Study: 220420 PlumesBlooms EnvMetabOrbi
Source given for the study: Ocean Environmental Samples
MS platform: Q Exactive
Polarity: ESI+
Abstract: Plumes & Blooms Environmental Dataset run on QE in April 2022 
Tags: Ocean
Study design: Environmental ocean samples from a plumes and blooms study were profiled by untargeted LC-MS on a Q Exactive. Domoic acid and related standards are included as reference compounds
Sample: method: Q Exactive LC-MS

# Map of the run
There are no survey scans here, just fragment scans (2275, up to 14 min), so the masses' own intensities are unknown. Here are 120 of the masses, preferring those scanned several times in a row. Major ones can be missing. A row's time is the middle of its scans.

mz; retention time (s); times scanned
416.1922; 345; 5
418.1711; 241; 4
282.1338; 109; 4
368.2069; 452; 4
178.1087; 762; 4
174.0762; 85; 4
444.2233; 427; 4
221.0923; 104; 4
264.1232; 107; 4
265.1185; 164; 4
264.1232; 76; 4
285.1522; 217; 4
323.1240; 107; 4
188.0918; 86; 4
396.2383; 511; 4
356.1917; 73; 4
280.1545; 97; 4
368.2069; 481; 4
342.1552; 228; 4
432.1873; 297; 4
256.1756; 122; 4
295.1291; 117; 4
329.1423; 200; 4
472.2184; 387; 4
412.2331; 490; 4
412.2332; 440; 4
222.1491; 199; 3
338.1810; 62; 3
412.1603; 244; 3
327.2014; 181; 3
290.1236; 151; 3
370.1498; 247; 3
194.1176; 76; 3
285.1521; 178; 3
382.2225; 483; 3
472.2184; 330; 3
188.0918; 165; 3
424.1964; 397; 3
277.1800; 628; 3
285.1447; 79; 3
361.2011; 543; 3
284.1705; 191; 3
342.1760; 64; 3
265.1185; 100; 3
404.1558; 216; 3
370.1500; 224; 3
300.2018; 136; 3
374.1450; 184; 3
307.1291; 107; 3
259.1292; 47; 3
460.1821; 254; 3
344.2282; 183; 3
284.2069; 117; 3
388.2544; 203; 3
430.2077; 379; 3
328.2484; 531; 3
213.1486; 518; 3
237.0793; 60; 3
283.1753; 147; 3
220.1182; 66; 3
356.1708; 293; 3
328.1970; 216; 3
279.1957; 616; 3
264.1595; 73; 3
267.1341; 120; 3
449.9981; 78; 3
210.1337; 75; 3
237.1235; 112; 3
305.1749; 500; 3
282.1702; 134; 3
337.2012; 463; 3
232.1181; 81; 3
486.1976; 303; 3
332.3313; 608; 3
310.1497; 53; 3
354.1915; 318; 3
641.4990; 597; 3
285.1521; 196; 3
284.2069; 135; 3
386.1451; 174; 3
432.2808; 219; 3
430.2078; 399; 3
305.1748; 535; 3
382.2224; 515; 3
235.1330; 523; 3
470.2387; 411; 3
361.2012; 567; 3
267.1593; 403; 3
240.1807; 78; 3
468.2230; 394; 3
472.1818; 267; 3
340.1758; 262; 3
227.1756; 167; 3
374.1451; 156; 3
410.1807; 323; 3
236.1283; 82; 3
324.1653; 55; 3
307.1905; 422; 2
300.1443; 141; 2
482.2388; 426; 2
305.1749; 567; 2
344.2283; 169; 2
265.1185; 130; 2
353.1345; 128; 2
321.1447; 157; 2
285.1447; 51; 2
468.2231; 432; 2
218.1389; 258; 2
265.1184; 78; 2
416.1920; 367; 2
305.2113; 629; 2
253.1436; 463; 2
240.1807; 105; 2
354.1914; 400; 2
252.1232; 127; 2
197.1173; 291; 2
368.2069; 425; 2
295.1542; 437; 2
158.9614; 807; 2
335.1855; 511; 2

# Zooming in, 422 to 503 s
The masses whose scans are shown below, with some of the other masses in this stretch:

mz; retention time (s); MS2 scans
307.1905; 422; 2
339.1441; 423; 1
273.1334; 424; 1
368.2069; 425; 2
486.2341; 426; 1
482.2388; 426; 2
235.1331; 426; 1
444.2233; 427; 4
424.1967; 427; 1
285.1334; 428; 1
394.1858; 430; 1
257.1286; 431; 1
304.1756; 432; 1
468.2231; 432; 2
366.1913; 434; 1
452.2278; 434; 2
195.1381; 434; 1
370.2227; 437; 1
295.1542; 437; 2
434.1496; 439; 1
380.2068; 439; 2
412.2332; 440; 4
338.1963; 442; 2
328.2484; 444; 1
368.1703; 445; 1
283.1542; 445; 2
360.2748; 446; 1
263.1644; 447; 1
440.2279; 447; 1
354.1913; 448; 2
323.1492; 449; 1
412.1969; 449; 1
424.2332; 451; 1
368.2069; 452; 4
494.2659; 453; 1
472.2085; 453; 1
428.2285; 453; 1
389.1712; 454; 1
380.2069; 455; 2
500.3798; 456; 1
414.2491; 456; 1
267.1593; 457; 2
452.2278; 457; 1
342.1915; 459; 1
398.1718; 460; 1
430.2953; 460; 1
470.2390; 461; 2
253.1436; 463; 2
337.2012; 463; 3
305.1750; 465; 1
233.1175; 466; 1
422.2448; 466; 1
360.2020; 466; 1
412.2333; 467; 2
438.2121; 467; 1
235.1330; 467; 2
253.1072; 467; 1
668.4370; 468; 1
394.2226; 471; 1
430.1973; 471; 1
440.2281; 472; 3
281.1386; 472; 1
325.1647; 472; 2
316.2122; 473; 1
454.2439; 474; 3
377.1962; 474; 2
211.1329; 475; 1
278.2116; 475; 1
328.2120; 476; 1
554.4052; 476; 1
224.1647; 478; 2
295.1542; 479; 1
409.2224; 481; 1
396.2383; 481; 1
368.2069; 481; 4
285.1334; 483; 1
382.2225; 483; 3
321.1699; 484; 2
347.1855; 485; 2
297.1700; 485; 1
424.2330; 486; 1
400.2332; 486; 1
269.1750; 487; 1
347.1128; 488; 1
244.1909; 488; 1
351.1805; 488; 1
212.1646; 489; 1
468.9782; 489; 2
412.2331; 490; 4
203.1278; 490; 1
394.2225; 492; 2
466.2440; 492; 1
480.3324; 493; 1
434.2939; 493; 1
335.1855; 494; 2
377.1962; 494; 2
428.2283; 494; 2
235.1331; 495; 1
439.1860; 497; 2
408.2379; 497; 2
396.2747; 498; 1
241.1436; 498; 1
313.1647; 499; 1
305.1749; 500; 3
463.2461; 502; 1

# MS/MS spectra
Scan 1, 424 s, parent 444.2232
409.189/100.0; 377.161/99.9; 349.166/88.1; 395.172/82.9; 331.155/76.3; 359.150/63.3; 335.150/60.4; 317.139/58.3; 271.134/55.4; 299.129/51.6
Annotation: Ion C21H34NO9+, likely [M+NH4]+ of C21H30O9; structure open.
Assigned peaks:
  377.161 = C20H25O7+
  359.150 = C20H23O6+
  349.166 = C19H25O6+
  335.150 = C18H23O6+
  331.155 = C19H23O5+
  317.139 = C18H21O5+
  299.129 = C18H19O4+

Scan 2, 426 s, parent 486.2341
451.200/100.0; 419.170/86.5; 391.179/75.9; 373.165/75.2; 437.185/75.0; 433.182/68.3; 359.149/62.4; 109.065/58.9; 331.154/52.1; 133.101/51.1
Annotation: Ion C23H36NO10+, likely [M+NH4]+ of C23H32O10; structure open.
Assigned peaks:
  419.170 = C22H27O8+
  373.165 = C21H25O6+
  359.149 = C20H23O6+
  109.065 = C7H9O+

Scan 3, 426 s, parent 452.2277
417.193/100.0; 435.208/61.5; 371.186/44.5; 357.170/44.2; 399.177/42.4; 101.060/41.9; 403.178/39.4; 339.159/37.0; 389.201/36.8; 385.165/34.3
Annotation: Ion C23H34NO8+, likely [M+NH4]+ of C23H30O8; structure open.
Assigned peaks:
  385.165 = C22H25O6+
  371.186 = C22H27O5+
  357.170 = C21H25O5+
  339.159 = C21H23O4+
  101.060 = C5H9O2+

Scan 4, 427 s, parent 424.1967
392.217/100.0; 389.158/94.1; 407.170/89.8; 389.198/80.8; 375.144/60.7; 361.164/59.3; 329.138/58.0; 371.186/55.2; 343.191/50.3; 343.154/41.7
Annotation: Ion C21H30NO8+, likely [M+NH4]+ of C21H26O8; structure open.
Assigned peaks:
  407.170 = C21H27O8+
  375.144 = C20H23O7+
  361.164 = C20H25O6+
  343.154 = C20H23O5+
  329.138 = C19H21O5+

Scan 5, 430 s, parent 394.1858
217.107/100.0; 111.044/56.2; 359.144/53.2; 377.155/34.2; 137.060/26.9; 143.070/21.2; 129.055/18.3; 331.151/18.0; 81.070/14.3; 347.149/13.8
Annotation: Tentatively Ailanthone, C=C1C(O)C2(O)OCC34C(CC5C(C)=CC(=O)C(O)C5(C)C23)OC(=O)CC14 or a related isomer (C20H24O7, [M+NH4]+).
Possible structures for C20H24O7 [M+NH4]+ (probability):
  Ailanthone, C=C1C(O)C2(O)OCC34C(CC5C(C)=CC(=O)C(O)C5(C)C23)OC(=O)CC14: 13%
  something else: 87%
Assigned peaks:
  347.149 = C19H23O6+
  217.107 = C10H17O5+
  143.070 = C7H11O3+
  137.060 = C8H9O2+
  129.055 = C6H9O3+
  111.044 = C6H7O2+
  81.070 = C6H9+

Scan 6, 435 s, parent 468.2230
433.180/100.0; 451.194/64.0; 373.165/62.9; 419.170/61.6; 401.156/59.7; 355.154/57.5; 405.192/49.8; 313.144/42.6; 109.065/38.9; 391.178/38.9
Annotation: Ion C23H34NO9+, likely [M+NH4]+ of C23H30O9; structure open.
Assigned peaks:
  419.170 = C22H27O8+
  405.192 = C22H29O7+
  373.165 = C21H25O6+
  355.154 = C21H23O5+
  109.065 = C7H9O+

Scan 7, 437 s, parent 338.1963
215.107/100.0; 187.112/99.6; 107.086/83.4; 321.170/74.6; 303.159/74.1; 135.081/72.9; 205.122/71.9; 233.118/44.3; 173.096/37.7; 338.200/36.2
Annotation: The ion is C18H28NO5+.
Assigned peaks:
  338.200 = C18H28NO5+ precursor
  321.170 = C18H25O5+
  303.159 = C18H23O4+
  233.118 = C14H17O3+
  205.122 = C13H17O2+
  187.112 = C13H15O+
  173.096 = C12H13O+
  135.081 = C9H11O+
  107.086 = C8H11+

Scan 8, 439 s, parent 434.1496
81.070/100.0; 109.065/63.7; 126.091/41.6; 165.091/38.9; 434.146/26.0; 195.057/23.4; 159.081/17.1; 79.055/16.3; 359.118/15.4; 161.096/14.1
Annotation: Losses from the precursor: C2H5NO2 to 359.118. By mass alone: 165.091 C10H13O2+, 126.091 C7H12NO+, 109.065 C7H9O+, 81.070 C6H9+, 79.055 C6H7+.

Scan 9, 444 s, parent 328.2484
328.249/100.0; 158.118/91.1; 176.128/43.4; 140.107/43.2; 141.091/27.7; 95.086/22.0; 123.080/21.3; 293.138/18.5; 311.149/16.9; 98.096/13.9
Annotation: Tentatively CC(C)CC1NC(=O)CCCCCCCC(C)OC(=O)CC1O or a related isomer (C18H33NO4, [M+H]+).
Assigned peaks:
  328.249 = C18H34NO4+ precursor
  176.128 = C8H18NO3+
  158.118 = C8H16NO2+
  141.091 = C8H13O2+
  140.107 = C8H14NO+
  123.080 = C8H11O+
  98.096 = C6H12N+
  95.086 = C7H11+

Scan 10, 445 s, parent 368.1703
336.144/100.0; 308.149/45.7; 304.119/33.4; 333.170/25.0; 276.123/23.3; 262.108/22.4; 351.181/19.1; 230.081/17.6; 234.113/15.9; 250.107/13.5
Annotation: Ion C18H26NO7+, likely [M+H]+ of C18H25NO7; structure open.
Assigned peaks:
  336.144 = C17H22NO6+
  308.149 = C16H22NO5+
  304.119 = C16H18NO5+
  276.123 = C15H18NO4+
  262.108 = C14H16NO4+
  250.107 = C13H16NO4+
  234.113 = C13H16NO3+

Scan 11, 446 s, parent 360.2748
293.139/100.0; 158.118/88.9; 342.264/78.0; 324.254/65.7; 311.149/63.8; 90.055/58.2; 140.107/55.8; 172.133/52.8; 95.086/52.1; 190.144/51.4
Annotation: Ion C19H38NO5+, likely [M+H]+ of C19H37NO5; structure open.
Assigned peaks:
  342.264 = C19H36NO4+
  324.254 = C19H34NO3+
  190.144 = C9H20NO3+
  172.133 = C9H18NO2+
  158.118 = C8H16NO2+
  140.107 = C8H14NO+
  95.086 = C7H11+
  90.055 = C3H8NO2+

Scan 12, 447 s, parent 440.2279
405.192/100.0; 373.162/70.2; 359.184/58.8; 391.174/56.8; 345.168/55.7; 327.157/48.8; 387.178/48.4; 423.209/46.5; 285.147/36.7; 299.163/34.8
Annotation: The ion is C22H34NO8+. This scan alone may not settle the call.

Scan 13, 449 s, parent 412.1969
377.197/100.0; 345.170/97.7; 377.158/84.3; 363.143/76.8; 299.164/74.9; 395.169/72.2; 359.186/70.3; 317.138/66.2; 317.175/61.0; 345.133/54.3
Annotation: Ion C20H30NO8+, likely [M+NH4]+ of C20H26O8; structure open. This scan alone may not settle the call.
Assigned peaks:
  363.143 = C19H23O7+
  317.175 = C19H25O4+
  317.138 = C18H21O5+
  299.164 = C19H23O3+

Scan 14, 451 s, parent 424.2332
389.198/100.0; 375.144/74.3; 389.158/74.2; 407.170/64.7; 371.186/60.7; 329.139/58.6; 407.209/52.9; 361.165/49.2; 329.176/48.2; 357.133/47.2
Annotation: Ion C22H34NO7+, likely [M+NH4]+ of C22H30O7; structure open.
Assigned peaks:
  371.186 = C22H27O5+
  361.165 = C20H25O6+
  329.176 = C20H25O4+
  329.139 = C19H21O5+

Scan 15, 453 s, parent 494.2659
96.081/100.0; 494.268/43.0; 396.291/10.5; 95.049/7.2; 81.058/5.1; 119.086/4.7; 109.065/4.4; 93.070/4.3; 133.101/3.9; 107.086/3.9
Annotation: Candidate ion formulas, none certain: C26H41NO6P+, score 0.51; C28H36N3O5+, score 0.11. The first would be C26H40NO6P as [M+H]+. Under C26H41NO6P+: assigned ions: 396.291 C26H38NO2+, 119.086 C9H11+, 109.065 C7H9O+, 96.081 C6H10N+, 95.049 C6H7O+, 93.070 C7H9+.

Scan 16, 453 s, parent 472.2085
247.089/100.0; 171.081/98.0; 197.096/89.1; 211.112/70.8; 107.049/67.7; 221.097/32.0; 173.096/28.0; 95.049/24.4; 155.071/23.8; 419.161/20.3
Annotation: Tentative composition C23H35ClNO7+.
Assigned peaks:
  419.161 = C23H28ClO5+
  247.089 = C15H16ClO+
  221.097 = C16H13O+
  211.112 = C15H15O+
  197.096 = C14H13O+
  173.096 = C12H13O+
  171.081 = C12H11O+
  155.071 = C8H11O3+
  107.049 = C7H7O+
  95.049 = C6H7O+

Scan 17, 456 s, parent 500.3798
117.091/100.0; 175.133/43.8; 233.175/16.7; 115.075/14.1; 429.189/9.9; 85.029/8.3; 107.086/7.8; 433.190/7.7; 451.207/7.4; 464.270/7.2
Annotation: Likely PPG (8), CC(O)COC(C)COC(C)COC(C)COC(C)COC(C)COC(C)COC(C)CO or a close isomer (C24H50O9, [M+NH4]+).
Possible structures for C24H50O9 [M+NH4]+ (probability):
  PPG (8), CC(O)COC(C)COC(C)COC(C)COC(C)COC(C)COC(C)COC(C)CO: 22%
  something else: 78%
Assigned peaks:
  233.175 = C12H25O4+
  175.133 = C9H19O3+
  117.091 = C6H13O2+
  115.075 = C6H11O2+
  107.086 = C8H11+
  85.029 = C4H5O2+

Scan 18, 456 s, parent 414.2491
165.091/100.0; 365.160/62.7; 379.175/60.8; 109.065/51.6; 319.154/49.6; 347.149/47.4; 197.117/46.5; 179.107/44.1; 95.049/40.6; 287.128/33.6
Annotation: Ion C21H36NO7+, likely [M+NH4]+ of C21H32O7; structure open.
Assigned peaks:
  319.154 = C18H23O5+
  197.117 = C11H17O3+
  179.107 = C11H15O2+
  165.091 = C10H13O2+
  109.065 = C7H9O+
  95.049 = C6H7O+

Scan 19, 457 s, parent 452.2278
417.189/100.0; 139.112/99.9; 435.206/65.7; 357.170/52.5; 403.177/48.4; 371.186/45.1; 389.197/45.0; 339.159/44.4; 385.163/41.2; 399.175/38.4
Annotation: The ion is C23H34NO8+.
Assigned peaks:
  403.177 = C22H27O7+
  389.197 = C22H29O6+
  371.186 = C22H27O5+
  357.170 = C21H25O5+
  339.159 = C21H23O4+
  139.112 = C9H15O+

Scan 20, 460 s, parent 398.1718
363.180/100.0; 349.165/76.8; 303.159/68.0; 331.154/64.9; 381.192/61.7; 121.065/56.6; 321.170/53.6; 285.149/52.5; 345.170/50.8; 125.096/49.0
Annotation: By mass alone: 125.096 C8H13O+, 121.065 C8H9O+.

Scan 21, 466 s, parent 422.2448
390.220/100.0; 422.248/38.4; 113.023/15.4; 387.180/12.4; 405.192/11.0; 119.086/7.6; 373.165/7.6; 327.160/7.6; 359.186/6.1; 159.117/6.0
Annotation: By mass alone: 159.117 C12H15+, 119.086 C9H11+, 113.023 C5H5O3+.

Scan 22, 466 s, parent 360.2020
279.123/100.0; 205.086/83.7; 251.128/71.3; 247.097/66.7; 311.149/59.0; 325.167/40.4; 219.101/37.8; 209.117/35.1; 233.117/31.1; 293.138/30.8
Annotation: Likely calcium adduct ion: CaC12H33N4O4Na+.

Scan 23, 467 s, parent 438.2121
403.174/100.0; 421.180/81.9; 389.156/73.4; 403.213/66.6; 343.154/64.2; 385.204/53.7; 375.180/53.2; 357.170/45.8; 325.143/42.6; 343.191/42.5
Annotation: Ion C22H32NO8+, likely [M+NH4]+ of C22H28O8; structure open.
Assigned peaks:
  375.180 = C21H27O6+
  357.170 = C21H25O5+
  343.191 = C21H27O4+
  343.154 = C20H23O5+
  325.143 = C20H21O4+

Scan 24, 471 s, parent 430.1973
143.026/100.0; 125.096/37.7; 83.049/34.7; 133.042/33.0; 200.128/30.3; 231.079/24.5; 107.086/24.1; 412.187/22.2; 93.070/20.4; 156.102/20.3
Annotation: Losses from the precursor: H2O to 412.187. By mass alone: 156.102 C8H14NO2+, 125.096 C8H13O+, 107.086 C8H11+, 93.070 C7H9+, 83.049 C5H7O+.

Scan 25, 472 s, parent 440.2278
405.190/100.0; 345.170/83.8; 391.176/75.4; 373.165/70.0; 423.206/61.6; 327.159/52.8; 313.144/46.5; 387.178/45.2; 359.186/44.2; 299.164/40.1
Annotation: Ion C22H34NO8+, likely [M+NH4]+ of C22H30O8; structure open.
Assigned peaks:
  391.176 = C21H27O7+
  373.165 = C21H25O6+
  359.186 = C21H27O5+
  345.170 = C20H25O5+
  327.159 = C20H23O4+
  313.144 = C19H21O4+
  299.164 = C19H23O3+

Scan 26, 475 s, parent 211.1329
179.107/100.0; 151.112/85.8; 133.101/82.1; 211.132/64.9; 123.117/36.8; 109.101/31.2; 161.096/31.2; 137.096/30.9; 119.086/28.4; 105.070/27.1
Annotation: Formula only (level 4): C12H18O3, [M+H]+.
Assigned peaks:
  211.132 = C12H19O3+ precursor
  179.107 = C11H15O2+
  161.096 = C11H13O+
  151.112 = C10H15O+
  137.096 = C9H13O+
  123.117 = C9H15+
  119.086 = C9H11+
  109.101 = C8H13+
  105.070 = C8H9+

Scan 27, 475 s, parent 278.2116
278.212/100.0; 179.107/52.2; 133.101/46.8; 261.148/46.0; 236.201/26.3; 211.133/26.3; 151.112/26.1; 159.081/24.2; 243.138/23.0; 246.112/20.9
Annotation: The ion is C17H28NO2+.
Assigned peaks:
  278.212 = C17H28NO2+ precursor
  236.201 = C15H26NO+
  179.107 = C11H15O2+
  151.112 = C10H15O+

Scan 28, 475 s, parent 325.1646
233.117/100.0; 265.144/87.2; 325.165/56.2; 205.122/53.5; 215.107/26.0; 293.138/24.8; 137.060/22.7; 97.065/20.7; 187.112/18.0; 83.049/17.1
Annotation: Ion C17H25O6+, likely [M+H]+ of C17H24O6; structure open.
Assigned peaks:
  325.165 = C17H25O6+ precursor
  293.138 = C16H21O5+
  265.144 = C15H21O4+
  233.117 = C14H17O3+
  215.107 = C14H15O2+
  205.122 = C13H17O2+
  187.112 = C13H15O+
  137.060 = C8H9O2+
  97.065 = C6H9O+
  83.049 = C5H7O+

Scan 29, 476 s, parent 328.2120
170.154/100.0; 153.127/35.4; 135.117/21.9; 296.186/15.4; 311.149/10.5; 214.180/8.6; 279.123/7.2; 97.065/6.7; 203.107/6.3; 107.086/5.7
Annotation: The ion is C17H30NO5+.
Assigned peaks:
  296.186 = C16H26NO4+
  214.180 = C12H24NO2+
  170.154 = C10H20NO+
  153.127 = C10H17O+
  135.117 = C10H15+
  107.086 = C8H11+
  97.065 = C6H9O+

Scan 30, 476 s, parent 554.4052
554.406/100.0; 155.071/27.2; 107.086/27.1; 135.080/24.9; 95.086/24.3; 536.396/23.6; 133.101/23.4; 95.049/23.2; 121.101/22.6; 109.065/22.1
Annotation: Tentative composition C31H56NO7+.
Assigned peaks:
  554.406 = C31H56NO7+ precursor
  536.396 = C31H54NO6+
  155.071 = C8H11O3+
  135.080 = C9H11O+
  121.101 = C9H13+
  109.065 = C7H9O+
  107.086 = C8H11+
  95.086 = C7H11+
  95.049 = C6H7O+

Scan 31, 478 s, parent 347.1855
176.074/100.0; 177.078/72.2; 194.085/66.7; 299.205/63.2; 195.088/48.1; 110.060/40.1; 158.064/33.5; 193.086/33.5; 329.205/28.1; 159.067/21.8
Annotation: The ion is C20H27O5+. This scan alone may not settle the call. Much of the strong signal is not assigned to this ion.

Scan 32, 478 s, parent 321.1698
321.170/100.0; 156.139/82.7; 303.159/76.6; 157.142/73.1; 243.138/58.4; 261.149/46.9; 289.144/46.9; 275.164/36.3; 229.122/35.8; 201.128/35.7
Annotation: Ion C18H25O5+, likely [M+H]+ of C18H24O5; structure open.
Assigned peaks:
  321.170 = C18H25O5+ precursor
  303.159 = C18H23O4+
  289.144 = C17H21O4+
  275.164 = C17H23O3+
  261.149 = C16H21O3+
  243.138 = C16H19O2+
  229.122 = C15H17O2+
  201.128 = C14H17O+

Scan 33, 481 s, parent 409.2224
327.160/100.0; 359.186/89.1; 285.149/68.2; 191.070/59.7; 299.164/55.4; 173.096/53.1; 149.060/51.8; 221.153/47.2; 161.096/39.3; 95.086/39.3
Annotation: Ion C22H33O7+, likely [M+H]+ of C22H32O7; structure open.
Assigned peaks:
  359.186 = C21H27O5+
  327.160 = C20H23O4+
  299.164 = C19H23O3+
  221.153 = C14H21O2+
  191.070 = C11H11O3+
  173.096 = C12H13O+
  161.096 = C11H13O+
  149.060 = C9H9O2+
  95.086 = C7H11+

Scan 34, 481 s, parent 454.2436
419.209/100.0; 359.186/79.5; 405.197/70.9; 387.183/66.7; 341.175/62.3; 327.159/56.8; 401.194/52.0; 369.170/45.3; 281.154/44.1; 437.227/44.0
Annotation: Ion C23H36NO8+, likely [M+NH4]+ of C23H32O8; structure open. Likely class: Prenol lipids.
Assigned peaks:
  369.170 = C22H25O5+
  359.186 = C21H27O5+
  341.175 = C21H25O4+
  327.159 = C20H23O4+

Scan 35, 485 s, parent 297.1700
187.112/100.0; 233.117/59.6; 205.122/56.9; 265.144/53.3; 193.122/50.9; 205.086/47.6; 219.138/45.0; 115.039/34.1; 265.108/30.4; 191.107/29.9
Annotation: Ion C16H25O5+, likely [M+H]+ of C16H24O5; structure open.
Assigned peaks:
  265.144 = C15H21O4+
  233.117 = C14H17O3+
  219.138 = C14H19O2+
  205.122 = C13H17O2+
  193.122 = C12H17O2+
  191.107 = C12H15O2+
  187.112 = C13H15O+
  115.039 = C5H7O3+

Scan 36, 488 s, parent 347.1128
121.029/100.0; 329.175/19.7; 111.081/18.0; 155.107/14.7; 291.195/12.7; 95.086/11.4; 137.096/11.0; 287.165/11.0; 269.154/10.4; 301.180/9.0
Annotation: Tentative composition C18H19O7+.
Assigned peaks:
  137.096 = C9H13O+
  121.029 = C7H5O2+
  111.081 = C7H11O+
  95.086 = C7H11+

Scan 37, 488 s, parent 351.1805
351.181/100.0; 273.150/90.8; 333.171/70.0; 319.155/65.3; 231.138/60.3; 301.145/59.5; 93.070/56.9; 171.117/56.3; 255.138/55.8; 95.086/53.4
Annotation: Ion C19H27O6+, likely [M+H]+ of C19H26O6; structure open.
Assigned peaks:
  351.181 = C19H27O6+ precursor
  319.155 = C18H23O5+
  273.150 = C17H21O3+
  255.138 = C17H19O2+
  231.138 = C15H19O2+
  171.117 = C13H15+
  95.086 = C7H11+
  93.070 = C7H9+

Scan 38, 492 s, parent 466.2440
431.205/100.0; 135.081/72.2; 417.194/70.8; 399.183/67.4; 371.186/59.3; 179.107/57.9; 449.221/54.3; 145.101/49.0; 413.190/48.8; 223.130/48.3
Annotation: Ion C24H36NO8+, likely [M+NH4]+ of C24H32O8; structure open.
Assigned peaks:
  371.186 = C22H27O5+
  179.107 = C11H15O2+
  135.081 = C9H11O+

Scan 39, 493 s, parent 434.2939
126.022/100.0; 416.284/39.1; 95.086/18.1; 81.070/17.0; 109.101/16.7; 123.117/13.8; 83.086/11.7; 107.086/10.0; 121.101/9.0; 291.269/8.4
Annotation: A weak lead: FA 20:1;O amide of taurine, C22H43NO5S, [M+H]+.
Assigned peaks:
  416.284 = C22H42NO4S+
  291.269 = C20H35O+
  126.022 = C2H8NO3S+
  123.117 = C9H15+
  121.101 = C9H13+
  109.101 = C8H13+
  107.086 = C8H11+
  95.086 = C7H11+
  83.086 = C6H11+
  81.070 = C6H9+

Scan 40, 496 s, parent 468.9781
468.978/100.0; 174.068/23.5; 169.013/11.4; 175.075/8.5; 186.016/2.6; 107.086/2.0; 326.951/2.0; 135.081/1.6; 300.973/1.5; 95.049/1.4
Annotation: By mass alone: 135.081 C9H11O+, 107.086 C8H11+, 95.049 C6H7O+.

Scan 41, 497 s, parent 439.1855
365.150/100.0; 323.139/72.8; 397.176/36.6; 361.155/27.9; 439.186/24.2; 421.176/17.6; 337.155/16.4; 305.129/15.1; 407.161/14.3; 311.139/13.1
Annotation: Ion C24H27N2O6+, likely [M+H]+ of C24H26N2O6; structure open.
Assigned peaks:
  439.186 = C24H27N2O6+ precursor
  421.176 = C24H25N2O5+
  407.161 = C23H23N2O5+
  397.176 = C22H25N2O5+
  365.150 = C21H21N2O4+
  361.155 = C22H21N2O3+
  337.155 = C20H21N2O3+
  323.139 = C19H19N2O3+
  311.139 = C18H19N2O3+
  305.129 = C19H17N2O2+

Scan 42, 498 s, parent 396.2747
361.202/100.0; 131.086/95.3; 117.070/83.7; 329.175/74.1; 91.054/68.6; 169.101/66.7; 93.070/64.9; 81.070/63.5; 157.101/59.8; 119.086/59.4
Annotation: Ion C22H38NO5+, likely [M+NH4]+ of C22H34O5; structure open.
Assigned peaks:
  169.101 = C13H13+
  157.101 = C12H13+
  131.086 = C10H11+
  119.086 = C9H11+
  117.070 = C9H9+
  93.070 = C7H9+
  91.054 = C7H7+
  81.070 = C6H9+

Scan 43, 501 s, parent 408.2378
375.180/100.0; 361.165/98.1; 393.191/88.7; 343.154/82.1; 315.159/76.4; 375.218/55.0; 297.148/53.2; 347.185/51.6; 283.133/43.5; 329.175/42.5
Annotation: Tentative composition C22H34NO6+.
Assigned peaks:
  347.185 = C20H27O5+
  329.175 = C20H25O4+
  315.159 = C19H23O4+
  297.148 = C19H21O3+

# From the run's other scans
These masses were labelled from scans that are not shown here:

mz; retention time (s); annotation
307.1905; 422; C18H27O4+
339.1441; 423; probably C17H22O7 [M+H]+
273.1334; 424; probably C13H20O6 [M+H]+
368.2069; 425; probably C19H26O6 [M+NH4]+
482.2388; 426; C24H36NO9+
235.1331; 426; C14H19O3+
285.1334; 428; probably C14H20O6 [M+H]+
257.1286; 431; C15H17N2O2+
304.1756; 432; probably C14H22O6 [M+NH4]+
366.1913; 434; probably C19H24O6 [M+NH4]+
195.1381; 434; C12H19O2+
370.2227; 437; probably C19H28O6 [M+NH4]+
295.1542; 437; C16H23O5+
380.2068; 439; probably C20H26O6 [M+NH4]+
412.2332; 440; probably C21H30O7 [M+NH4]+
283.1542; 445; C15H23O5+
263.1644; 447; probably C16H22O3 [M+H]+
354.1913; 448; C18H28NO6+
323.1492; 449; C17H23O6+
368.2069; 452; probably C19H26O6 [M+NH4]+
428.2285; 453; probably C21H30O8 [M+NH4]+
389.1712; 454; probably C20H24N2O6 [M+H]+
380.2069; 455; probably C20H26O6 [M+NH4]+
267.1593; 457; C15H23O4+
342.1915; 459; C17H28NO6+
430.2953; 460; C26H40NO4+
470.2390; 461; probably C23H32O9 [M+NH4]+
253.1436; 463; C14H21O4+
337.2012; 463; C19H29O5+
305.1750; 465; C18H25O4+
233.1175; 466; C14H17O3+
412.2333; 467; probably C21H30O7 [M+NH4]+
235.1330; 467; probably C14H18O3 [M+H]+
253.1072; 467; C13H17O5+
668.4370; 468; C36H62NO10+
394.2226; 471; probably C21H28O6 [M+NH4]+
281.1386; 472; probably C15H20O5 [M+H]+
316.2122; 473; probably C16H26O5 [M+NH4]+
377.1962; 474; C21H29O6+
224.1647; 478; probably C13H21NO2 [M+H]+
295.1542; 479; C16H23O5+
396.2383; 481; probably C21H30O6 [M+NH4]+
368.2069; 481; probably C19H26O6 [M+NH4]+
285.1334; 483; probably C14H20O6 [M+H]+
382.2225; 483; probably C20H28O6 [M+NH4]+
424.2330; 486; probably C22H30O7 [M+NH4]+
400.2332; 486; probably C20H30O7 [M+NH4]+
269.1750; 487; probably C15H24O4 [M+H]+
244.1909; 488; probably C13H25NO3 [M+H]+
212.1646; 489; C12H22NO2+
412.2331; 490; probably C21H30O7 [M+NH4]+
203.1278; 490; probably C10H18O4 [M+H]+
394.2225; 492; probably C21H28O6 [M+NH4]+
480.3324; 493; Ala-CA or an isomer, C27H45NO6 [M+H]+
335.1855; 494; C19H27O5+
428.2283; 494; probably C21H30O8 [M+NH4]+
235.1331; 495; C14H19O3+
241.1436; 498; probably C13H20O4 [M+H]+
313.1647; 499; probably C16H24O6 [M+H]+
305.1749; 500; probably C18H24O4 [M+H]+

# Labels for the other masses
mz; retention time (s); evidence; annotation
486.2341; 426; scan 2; probably C23H32O10 [M+NH4]+
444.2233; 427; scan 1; probably C21H30O9 [M+NH4]+
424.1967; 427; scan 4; probably C21H26O8 [M+NH4]+
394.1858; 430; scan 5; tentatively Ailanthone or an isomer, C20H24O7 [M+NH4]+
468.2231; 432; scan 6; probably C23H30O9 [M+NH4]+
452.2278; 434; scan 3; probably C23H30O8 [M+NH4]+
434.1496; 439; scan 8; unknown
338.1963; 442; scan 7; C18H28NO5+
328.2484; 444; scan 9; tentatively CC(C)CC1NC(=O)CCCCCCCC(C)OC(=O)CC1O or an isomer, C18H33NO4 [M+H]+
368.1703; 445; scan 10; probably C18H25NO7 [M+H]+
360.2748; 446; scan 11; probably C19H37NO5 [M+H]+
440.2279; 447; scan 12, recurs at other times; probably C22H34NO8+ (perhaps background, or a peak's tail)
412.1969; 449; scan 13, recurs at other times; probably C20H26O8 [M+NH4]+ (perhaps background, or a peak's tail)
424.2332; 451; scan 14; probably C22H30O7 [M+NH4]+
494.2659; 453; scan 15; unknown
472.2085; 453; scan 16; tentatively C23H35ClNO7+
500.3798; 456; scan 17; likely PPG (8) or an isomer, C24H50O9 [M+NH4]+, usually a lab contaminant
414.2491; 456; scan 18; probably C21H32O7 [M+NH4]+
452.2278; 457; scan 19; C23H34NO8+
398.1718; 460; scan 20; unknown
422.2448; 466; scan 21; unknown
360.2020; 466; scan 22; probably a calcium adduct ion
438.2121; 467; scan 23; probably C22H28O8 [M+NH4]+
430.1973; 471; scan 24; unknown
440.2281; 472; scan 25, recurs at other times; probably C22H30O8 [M+NH4]+ (perhaps background, or a peak's tail)
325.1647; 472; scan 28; probably C17H24O6 [M+H]+
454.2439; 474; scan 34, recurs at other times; probably C23H32O8 [M+NH4]+ (perhaps background, or a peak's tail)
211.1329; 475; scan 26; probably C12H18O3 [M+H]+
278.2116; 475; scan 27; C17H28NO2+
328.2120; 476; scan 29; C17H30NO5+
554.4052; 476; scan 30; tentatively C31H56NO7+
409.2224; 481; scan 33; probably C22H32O7 [M+H]+
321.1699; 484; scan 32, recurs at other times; probably C18H24O5 [M+H]+ (perhaps background, or a peak's tail)
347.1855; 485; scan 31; probably C20H27O5+ (the spectrum may be mixed)
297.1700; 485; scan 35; probably C16H24O5 [M+H]+
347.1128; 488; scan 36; tentatively C18H19O7+
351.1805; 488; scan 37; probably C19H26O6 [M+H]+
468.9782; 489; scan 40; unknown
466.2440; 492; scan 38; probably C24H32O8 [M+NH4]+
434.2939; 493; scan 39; tentatively FA 20:1;O amide of taurine, C22H43NO5S [M+H]+
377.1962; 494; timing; probably [M+H-H2O]+ of the molecule that gives 412.2331 (C21H30O7)
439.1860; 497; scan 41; probably C24H26N2O6 [M+H]+
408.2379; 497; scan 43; tentatively C22H34NO6+
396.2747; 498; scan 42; probably C22H34O5 [M+NH4]+
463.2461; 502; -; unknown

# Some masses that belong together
- At 490 s, 2 masses probably come from one molecule, C21H30O7: 412.2331 [M+NH4]+ and 377.1962 [M+H-H2O]+.